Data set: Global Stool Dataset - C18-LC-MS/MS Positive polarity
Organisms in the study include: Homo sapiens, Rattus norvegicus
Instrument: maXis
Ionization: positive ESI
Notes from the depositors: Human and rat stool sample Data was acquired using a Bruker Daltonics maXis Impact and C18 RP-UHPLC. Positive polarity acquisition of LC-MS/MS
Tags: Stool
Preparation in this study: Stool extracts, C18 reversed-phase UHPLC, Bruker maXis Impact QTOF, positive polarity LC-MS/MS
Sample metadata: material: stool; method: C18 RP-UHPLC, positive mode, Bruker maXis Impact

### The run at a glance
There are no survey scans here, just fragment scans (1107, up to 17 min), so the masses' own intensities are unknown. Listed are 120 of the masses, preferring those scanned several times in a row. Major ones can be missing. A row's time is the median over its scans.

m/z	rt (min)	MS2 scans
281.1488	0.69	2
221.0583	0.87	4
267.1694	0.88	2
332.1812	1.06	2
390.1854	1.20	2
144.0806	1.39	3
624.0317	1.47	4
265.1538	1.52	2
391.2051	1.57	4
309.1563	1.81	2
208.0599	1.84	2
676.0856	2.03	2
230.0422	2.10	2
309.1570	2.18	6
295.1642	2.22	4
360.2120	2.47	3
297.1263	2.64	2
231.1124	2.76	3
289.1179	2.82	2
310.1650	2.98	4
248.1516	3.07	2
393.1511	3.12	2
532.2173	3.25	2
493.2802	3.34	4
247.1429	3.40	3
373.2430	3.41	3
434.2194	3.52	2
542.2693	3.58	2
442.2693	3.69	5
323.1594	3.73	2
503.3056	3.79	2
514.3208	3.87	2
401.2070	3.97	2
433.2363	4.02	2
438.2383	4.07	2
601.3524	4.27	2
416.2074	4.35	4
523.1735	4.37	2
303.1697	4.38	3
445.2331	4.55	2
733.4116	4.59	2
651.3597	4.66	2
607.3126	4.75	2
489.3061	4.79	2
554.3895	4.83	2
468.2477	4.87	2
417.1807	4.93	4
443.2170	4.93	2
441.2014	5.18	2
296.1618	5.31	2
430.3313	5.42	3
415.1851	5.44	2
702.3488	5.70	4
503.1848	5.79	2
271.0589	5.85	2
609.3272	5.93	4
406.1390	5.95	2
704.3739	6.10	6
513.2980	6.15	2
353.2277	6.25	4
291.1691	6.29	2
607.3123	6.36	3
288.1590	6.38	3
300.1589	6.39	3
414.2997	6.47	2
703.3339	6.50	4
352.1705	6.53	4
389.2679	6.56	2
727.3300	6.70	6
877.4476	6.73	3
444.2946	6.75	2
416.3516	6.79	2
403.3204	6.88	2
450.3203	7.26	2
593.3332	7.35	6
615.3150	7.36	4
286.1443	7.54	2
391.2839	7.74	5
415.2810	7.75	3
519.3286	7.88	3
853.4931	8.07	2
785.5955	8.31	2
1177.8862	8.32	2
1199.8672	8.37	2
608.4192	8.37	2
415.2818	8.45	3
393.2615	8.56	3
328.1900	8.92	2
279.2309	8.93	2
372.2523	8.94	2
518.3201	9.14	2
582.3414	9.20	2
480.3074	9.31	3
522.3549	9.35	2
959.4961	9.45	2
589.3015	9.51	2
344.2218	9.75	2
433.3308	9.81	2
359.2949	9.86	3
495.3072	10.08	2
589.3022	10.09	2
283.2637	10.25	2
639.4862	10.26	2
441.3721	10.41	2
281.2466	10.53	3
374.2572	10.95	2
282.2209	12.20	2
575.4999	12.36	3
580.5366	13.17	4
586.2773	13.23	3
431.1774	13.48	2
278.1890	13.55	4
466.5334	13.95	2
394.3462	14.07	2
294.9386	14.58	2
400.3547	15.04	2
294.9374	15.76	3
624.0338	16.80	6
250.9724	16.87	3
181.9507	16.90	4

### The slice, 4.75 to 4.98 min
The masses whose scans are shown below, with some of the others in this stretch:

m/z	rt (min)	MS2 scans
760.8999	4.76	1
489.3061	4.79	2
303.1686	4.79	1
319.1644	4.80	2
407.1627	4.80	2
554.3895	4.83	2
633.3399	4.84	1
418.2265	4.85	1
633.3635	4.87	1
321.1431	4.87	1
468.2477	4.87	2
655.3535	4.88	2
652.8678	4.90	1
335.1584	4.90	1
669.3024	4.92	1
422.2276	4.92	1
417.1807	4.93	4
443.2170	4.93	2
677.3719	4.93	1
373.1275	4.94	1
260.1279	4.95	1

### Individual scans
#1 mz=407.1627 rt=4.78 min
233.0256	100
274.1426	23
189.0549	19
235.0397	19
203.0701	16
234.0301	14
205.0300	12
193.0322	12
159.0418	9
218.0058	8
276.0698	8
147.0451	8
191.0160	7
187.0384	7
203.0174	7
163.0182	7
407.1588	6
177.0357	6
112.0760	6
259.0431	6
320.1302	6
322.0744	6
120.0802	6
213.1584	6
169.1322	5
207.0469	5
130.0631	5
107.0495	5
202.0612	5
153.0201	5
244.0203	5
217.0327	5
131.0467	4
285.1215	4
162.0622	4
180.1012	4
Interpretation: Ion C20H27N2O5S+, likely [M+H]+ of C20H26N2O5S; structure open. Estimated probability 0.89. Likely class: Carboxylic acids and derivatives. This scan alone may not settle the call.
Assigned peaks: 107.0495 C7H7O+ | 112.0760 C6H10NO+ | 120.0802 C8H10N+ | 169.1322 C9H17N2O+ | 177.0357 C10H9OS+ | 180.1012 C10H14NO2+ | 189.0549 C11H9O3+ | 191.0160 C10H7O2S+ | 203.0701 C12H11O3+ | 207.0469 C11H11O2S+ | 213.1584 C11H21N2O2+ | 233.0256 C12H9O3S+ | 274.1426 C16H20NO3+ | 285.1215 C16H17N2O3+ | 320.1302 C17H22NO3S+ loss of C3H5NO2 | 322.0744 C15H16NO5S+ loss of C5H11N | 407.1588 C20H27N2O5S+ (precursor)

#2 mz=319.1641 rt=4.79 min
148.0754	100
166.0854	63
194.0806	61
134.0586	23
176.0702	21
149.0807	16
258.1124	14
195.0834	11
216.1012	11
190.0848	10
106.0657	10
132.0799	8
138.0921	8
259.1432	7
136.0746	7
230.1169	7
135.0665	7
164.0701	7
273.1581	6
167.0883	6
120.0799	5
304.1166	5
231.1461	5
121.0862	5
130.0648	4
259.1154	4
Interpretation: Ion C17H23N2O4+, likely [M+H]+ of C17H22N2O4; structure open. Estimated probability 0.85.
Assigned peaks: 106.0657 C7H8N+ | 120.0799 C8H10N+ | 121.0862 C5H13O3+ | 130.0648 C9H8N+ | 132.0799 C9H10N+ | 136.0746 C8H10NO+ | 148.0754 C9H10NO+ | 164.0701 C9H10NO2+ | 166.0854 C9H12NO2+ | 176.0702 C10H10NO2+ | 190.0848 C11H12NO2+ | 194.0806 C10H12NO3+ | 216.1012 C13H14NO2+ | 230.1169 C14H16NO2+ loss of C3H7NO2 | 258.1124 C15H16NO3+ loss of C2H7NO | 259.1432 C15H19N2O2+ loss of C2H4O2 | 273.1581 C16H21N2O2+ loss of CH2O2

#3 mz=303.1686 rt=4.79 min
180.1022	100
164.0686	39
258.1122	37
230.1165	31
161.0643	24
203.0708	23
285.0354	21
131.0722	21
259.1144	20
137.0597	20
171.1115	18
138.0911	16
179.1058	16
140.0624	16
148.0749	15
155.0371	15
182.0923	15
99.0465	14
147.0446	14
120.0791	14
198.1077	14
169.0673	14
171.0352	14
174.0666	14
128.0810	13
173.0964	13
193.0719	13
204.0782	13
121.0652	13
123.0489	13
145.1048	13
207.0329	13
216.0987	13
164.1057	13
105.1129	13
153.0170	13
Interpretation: Ion formula probably C17H23N2O3+. This scan alone may not settle the call. Estimated probability 0.73.
Assigned peaks: 121.0652 C8H9O+ | 131.0722 C9H9N+• | 137.0597 C8H9O2+ | 138.0911 C8H12NO+ | 140.0624 C11H8+• | 148.0749 C9H10NO+ | 164.1057 C10H14NO+ | 171.1115 C8H15N2O2+ | 173.0964 C12H13O+ | 174.0666 C11H10O2+• | 179.1058 C11H15O2+ | 180.1022 C10H14NO2+ | 182.0923 C10H14O3+• | 193.0719 C10H11NO3+• | 204.0782 C12H12O3+• | 230.1165 C14H16NO2+ loss of C3H7NO | 258.1122 C15H16NO3+ loss of C2H7N

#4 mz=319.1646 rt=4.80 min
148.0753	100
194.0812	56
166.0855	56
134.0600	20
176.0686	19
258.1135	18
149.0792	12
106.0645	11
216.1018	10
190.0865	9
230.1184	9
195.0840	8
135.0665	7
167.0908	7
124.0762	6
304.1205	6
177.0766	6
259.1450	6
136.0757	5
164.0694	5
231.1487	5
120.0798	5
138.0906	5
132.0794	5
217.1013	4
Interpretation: Ion C17H23N2O4+, likely [M+H]+ of C17H22N2O4; structure open. Estimated probability 0.85.
Assigned peaks: 106.0645 C7H8N+ | 120.0798 C8H10N+ | 124.0762 C7H10NO+ | 132.0794 C9H10N+ | 134.0600 C8H8NO+ | 136.0757 C8H10NO+ | 138.0906 C8H12NO+ | 148.0753 C9H10NO+ | 164.0694 C9H10NO2+ | 166.0855 C9H12NO2+ | 190.0865 C11H12NO2+ | 194.0812 C10H12NO3+ | 216.1018 C13H14NO2+ | 231.1487 C14H19N2O+ loss of C3H4O3

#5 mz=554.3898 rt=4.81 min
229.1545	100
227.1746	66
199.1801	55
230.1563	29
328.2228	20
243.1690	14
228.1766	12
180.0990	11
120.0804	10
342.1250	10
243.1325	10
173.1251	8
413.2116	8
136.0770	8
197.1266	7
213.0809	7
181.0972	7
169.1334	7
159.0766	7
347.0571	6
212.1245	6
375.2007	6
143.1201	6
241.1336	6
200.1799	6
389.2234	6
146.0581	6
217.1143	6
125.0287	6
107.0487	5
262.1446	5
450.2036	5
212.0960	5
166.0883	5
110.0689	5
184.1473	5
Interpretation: Ion formula probably C28H52N5O6+. Estimated probability 0.56.
Assigned peaks: 107.0487 C7H7O+ | 120.0804 C8H10N+ | 159.0766 C6H11N2O3+ | 169.1334 C9H17N2O+ | 181.0972 C9H13N2O2+ | 199.1801 C11H23N2O+ | 227.1746 C12H23N2O2+ | 229.1545 C11H21N2O3+ | 241.1336 C15H17N2O+ | 243.1325 C11H19N2O4+ | 243.1690 C12H23N2O3+ | 328.2228 C16H30N3O4+

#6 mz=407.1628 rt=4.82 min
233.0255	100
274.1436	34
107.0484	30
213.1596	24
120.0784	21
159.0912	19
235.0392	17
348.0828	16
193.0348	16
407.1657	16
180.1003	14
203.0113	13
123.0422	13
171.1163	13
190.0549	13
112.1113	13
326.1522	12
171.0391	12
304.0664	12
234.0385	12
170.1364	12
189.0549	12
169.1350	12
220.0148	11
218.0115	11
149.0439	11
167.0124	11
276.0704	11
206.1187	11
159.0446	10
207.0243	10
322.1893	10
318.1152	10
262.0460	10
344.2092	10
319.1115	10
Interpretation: Ion C20H27N2O5S+, likely [M+H]+ of C20H26N2O5S; structure open. Estimated probability 0.86. Likely class: Carboxylic acids and derivatives. This scan alone may not settle the call.
Assigned peaks: 107.0484 C7H7O+ | 112.1113 C7H14N+ | 149.0439 C5H9O5+ | 159.0912 C10H11N2+ | 171.0391 C6H7N2O4+ | 171.1163 C13H15+ | 189.0549 C11H9O3+ | 190.0549 C10H10N2S+• | 213.1596 C11H21N2O2+ | 218.0115 C7H8NO5S+ | 233.0255 C12H9O3S+ | 234.0385 C11H8NO5+ | 274.1436 C16H20NO3+ | 276.0704 C17H12N2S+• | 318.1152 C17H20NO3S+ loss of C3H7NO2 | 319.1115 C16H19N2O3S+ loss of C4H8O2 | 326.1522 C17H26O4S+• | 407.1657 C20H27N2O5S+ (precursor)

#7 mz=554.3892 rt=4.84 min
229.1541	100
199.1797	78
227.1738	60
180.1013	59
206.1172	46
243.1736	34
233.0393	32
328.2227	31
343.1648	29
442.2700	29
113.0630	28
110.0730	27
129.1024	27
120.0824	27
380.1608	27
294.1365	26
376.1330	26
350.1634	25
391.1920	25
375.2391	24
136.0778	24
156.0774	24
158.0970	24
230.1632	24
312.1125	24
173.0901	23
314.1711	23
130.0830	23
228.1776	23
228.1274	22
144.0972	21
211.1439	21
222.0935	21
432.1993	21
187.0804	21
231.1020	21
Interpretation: Ion C28H52N5O6+, likely [M+H]+ of C28H51N5O6; structure open. Estimated probability 0.87. Likely class: Polypeptides. This scan alone may not settle the call.
Assigned peaks: 129.1024 C6H13N2O+ | 180.1013 C10H14NO2+ | 199.1797 C11H23N2O+ | 206.1172 C12H16NO2+ | 211.1439 C11H19N2O2+ | 227.1738 C12H23N2O2+ | 229.1541 C11H21N2O3+ | 233.0393 C5H7N5O6+• | 243.1736 C17H23O+ | 294.1365 C18H18N2O2+• | 328.2227 C16H30N3O4+ | 375.2391 C22H33NO4+•

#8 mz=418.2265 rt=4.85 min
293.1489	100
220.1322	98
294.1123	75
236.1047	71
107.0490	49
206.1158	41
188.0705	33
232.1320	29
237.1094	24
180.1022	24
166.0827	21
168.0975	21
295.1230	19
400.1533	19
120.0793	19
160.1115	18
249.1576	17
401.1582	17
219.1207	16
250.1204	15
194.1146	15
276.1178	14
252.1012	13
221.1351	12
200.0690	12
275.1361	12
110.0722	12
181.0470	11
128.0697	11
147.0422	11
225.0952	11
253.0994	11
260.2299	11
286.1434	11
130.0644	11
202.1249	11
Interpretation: By mass alone: 160.1115 C11H14N+, 130.0644 C9H8N+, 107.0490 C7H7O+.

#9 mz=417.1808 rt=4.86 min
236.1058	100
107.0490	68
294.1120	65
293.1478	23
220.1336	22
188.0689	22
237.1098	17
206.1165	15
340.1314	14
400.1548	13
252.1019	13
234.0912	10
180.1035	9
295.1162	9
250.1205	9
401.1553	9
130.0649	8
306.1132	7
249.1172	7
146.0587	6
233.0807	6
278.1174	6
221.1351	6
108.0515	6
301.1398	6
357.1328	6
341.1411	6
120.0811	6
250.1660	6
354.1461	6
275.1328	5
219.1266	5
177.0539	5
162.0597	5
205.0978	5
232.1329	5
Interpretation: Ion C25H25N2O4+, likely [M+H]+ of C25H24N2O4; structure open. Estimated probability 0.79.
Assigned peaks: 107.0490 C7H7O+ | 120.0811 C8H10N+ | 130.0649 C9H8N+ | 146.0587 C9H8NO+ | 177.0539 C10H9O3+ | 206.1165 C12H16NO2+ | 232.1329 C14H18NO2+ | 233.0807 C13H13O4+ | 234.0912 C16H12NO+ | 236.1058 C16H14NO+ | 252.1019 C16H14NO2+ | 278.1174 C18H16NO2+ | 294.1120 C18H16NO3+ | 340.1314 C23H18NO2+ loss of C2H7NO2 | 400.1548 C25H22NO4+ loss of NH3

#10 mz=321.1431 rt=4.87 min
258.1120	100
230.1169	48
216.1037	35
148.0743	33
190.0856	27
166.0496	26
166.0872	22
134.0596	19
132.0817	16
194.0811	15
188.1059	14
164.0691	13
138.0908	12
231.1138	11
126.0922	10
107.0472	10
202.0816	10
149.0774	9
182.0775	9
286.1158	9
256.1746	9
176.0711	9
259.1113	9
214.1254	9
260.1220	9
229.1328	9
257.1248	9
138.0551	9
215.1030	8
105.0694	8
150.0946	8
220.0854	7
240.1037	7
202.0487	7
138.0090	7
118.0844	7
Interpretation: Ion formula probably C16H21N2O5+. This spectrum alone may not be enough to confirm it. Estimated probability 0.55.
Assigned peaks: 105.0694 C8H9+ | 134.0596 C8H8NO+ | 138.0551 C7H8NO2+ | 138.0908 C8H12NO+ | 148.0743 C9H10NO+ | 164.0691 C9H10NO2+ | 166.0496 C8H8NO3+ | 188.1059 C12H14NO+ | 190.0856 C11H12NO2+ | 194.0811 C10H12NO3+ | 202.0487 C11H8NO3+ | 229.1328 C14H17N2O+ loss of C2H4O4 | 230.1169 C14H16NO2+ loss of C2H5NO3 | 258.1120 C15H16NO3+ loss of CH5NO2

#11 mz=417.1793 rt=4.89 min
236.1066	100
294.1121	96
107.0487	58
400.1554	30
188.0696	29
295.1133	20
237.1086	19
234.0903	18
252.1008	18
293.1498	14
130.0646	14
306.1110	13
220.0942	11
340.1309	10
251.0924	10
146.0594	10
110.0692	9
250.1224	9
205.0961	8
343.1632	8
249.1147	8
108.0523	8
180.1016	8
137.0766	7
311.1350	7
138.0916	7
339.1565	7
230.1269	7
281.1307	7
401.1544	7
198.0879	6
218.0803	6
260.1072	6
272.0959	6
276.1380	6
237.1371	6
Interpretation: Ion C25H25N2O4+, likely [M+H]+ of C25H24N2O4; structure open. Estimated probability 0.79.
Assigned peaks: 107.0487 C7H7O+ | 130.0646 C9H8N+ | 138.0916 C8H12NO+ | 146.0594 C9H8NO+ | 180.1016 C10H14NO2+ | 188.0696 C11H10NO2+ | 205.0961 C11H13N2O2+ | 218.0803 C12H12NO3+ | 234.0903 C16H12NO+ | 236.1066 C16H14NO+ | 237.1371 C16H17N2+ | 250.1224 C17H16NO+ | 252.1008 C16H14NO2+ | 260.1072 C18H14NO+ | 276.1380 C19H18NO+ | 281.1307 C22H17+ | 294.1121 C18H16NO3+ | 306.1110 C19H16NO3+ | 339.1565 C21H23O4+ loss of C4H2N2 | 340.1309 C23H18NO2+ loss of C2H7NO2

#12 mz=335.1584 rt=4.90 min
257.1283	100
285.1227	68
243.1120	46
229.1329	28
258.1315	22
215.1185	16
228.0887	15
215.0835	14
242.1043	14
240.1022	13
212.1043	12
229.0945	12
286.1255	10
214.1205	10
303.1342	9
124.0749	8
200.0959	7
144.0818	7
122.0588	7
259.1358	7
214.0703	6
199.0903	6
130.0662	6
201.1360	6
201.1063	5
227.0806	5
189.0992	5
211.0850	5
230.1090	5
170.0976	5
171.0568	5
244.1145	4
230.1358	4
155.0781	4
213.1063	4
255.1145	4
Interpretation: Ion C17H23N2O5+, likely [M+H]+ of C17H22N2O5; structure open. Estimated probability 0.93.
Assigned peaks: 122.0588 C7H8NO+ | 124.0749 C7H10NO+ | 212.1043 C11H16O4+• | 214.0703 C9H12NO5+ | 228.0887 C13H12N2O2+• | 229.0945 C10H15NO5+• | 229.1329 C14H17N2O+ | 240.1022 C15H14NO2+ | 242.1043 C14H14N2O2+• | 243.1120 C14H15N2O2+ loss of C3H8O3 | 257.1283 C15H17N2O2+ loss of C2H6O3 | 285.1227 C16H17N2O3+ | 303.1342 C16H19N2O4+ loss of CH4O

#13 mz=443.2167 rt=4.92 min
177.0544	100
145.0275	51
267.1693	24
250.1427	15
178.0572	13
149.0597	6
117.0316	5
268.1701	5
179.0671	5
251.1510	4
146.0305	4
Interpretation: The ion is C24H31N2O6+. Estimated probability 0.95. Likely class: Cinnamic acids and derivatives.
Assigned peaks: 145.0275 C9H5O2+ | 149.0597 C9H9O2+ | 177.0544 C10H9O3+ | 250.1427 C14H20NO3+ | 267.1693 C14H23N2O3+

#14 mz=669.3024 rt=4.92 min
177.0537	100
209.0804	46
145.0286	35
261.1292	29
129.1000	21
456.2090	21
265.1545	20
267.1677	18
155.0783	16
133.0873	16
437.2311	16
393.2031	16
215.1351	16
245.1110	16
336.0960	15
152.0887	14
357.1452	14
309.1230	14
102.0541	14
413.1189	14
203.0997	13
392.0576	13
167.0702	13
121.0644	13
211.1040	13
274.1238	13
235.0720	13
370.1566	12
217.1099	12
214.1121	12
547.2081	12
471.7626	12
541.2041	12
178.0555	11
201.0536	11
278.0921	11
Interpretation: By mass alone: 167.0702 C9H11O3+, 121.0644 C8H9O+, 102.0541 C4H8NO2+.

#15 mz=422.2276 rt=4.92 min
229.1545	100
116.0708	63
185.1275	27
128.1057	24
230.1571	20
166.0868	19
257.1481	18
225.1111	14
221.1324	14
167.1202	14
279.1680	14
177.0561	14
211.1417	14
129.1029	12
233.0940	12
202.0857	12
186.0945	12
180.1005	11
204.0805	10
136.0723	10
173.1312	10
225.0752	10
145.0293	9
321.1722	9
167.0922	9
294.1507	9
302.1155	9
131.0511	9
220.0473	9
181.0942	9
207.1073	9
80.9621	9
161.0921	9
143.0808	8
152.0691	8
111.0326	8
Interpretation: Ion C21H32N3O6+, likely [M+H]+ of C21H31N3O6; structure open. Estimated probability 0.76.
Assigned peaks: 116.0708 C5H10NO2+ | 128.1057 C7H14NO+ | 143.0808 C6H11N2O2+ | 161.0921 C6H13N2O3+ | 173.1312 C13H17+ | 177.0561 C13H7N+• | 180.1005 C10H14NO2+ | 185.1275 C9H17N2O2+ | 202.0857 C12H12NO2+ | 204.0805 C15H10N+ | 221.1324 C17H17+ | 225.0752 C11H13O5+ | 225.1111 C12H17O4+ | 229.1545 C11H21N2O3+ | 257.1481 C12H21N2O4+

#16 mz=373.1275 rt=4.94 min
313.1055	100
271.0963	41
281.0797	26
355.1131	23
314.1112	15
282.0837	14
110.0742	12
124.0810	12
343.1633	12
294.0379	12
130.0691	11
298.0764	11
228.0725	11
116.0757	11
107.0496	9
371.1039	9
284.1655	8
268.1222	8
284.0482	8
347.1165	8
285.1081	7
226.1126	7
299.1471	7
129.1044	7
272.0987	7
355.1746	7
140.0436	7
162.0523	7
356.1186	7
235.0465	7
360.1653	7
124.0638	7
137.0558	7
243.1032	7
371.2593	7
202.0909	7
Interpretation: Ion formula probably C20H21O7+. Estimated probability 0.89.
Assigned peaks: 107.0496 C7H7O+ | 271.0963 C16H15O4+ | 281.0797 C17H13O4+ loss of C3H8O3 | 313.1055 C18H17O5+ loss of C2H4O2

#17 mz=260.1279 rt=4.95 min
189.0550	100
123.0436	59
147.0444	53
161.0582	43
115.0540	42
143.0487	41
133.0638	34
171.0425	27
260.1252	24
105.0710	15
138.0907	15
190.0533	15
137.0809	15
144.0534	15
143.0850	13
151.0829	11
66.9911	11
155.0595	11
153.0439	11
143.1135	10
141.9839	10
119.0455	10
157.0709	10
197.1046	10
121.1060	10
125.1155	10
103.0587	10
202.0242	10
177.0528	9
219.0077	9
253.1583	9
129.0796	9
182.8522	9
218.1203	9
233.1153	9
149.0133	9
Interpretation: Ion C15H18NO3+, likely [M+H]+ of C15H17NO3; structure open.

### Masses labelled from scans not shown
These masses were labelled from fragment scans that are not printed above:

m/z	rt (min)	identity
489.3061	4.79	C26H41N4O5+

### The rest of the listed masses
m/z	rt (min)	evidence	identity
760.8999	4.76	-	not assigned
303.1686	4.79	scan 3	tentatively C17H23N2O3+
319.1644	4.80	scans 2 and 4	probably C17H22N2O4 [M+H]+
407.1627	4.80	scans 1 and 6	probably C20H26N2O5S [M+H]+
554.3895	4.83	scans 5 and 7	probably C28H51N5O6 [M+H]+
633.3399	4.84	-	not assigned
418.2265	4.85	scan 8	not assigned
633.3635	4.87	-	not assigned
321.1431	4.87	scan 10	tentatively C16H21N2O5+
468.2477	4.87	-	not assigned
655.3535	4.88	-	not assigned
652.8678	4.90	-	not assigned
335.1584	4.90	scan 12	probably C17H22N2O5 [M+H]+
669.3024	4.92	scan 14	not assigned
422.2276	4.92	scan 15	probably C21H31N3O6 [M+H]+
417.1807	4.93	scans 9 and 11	probably C25H24N2O4 [M+H]+
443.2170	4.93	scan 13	C24H31N2O6+
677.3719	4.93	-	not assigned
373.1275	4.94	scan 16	tentatively C20H21O7+
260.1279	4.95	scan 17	probably C15H17NO3 [M+H]+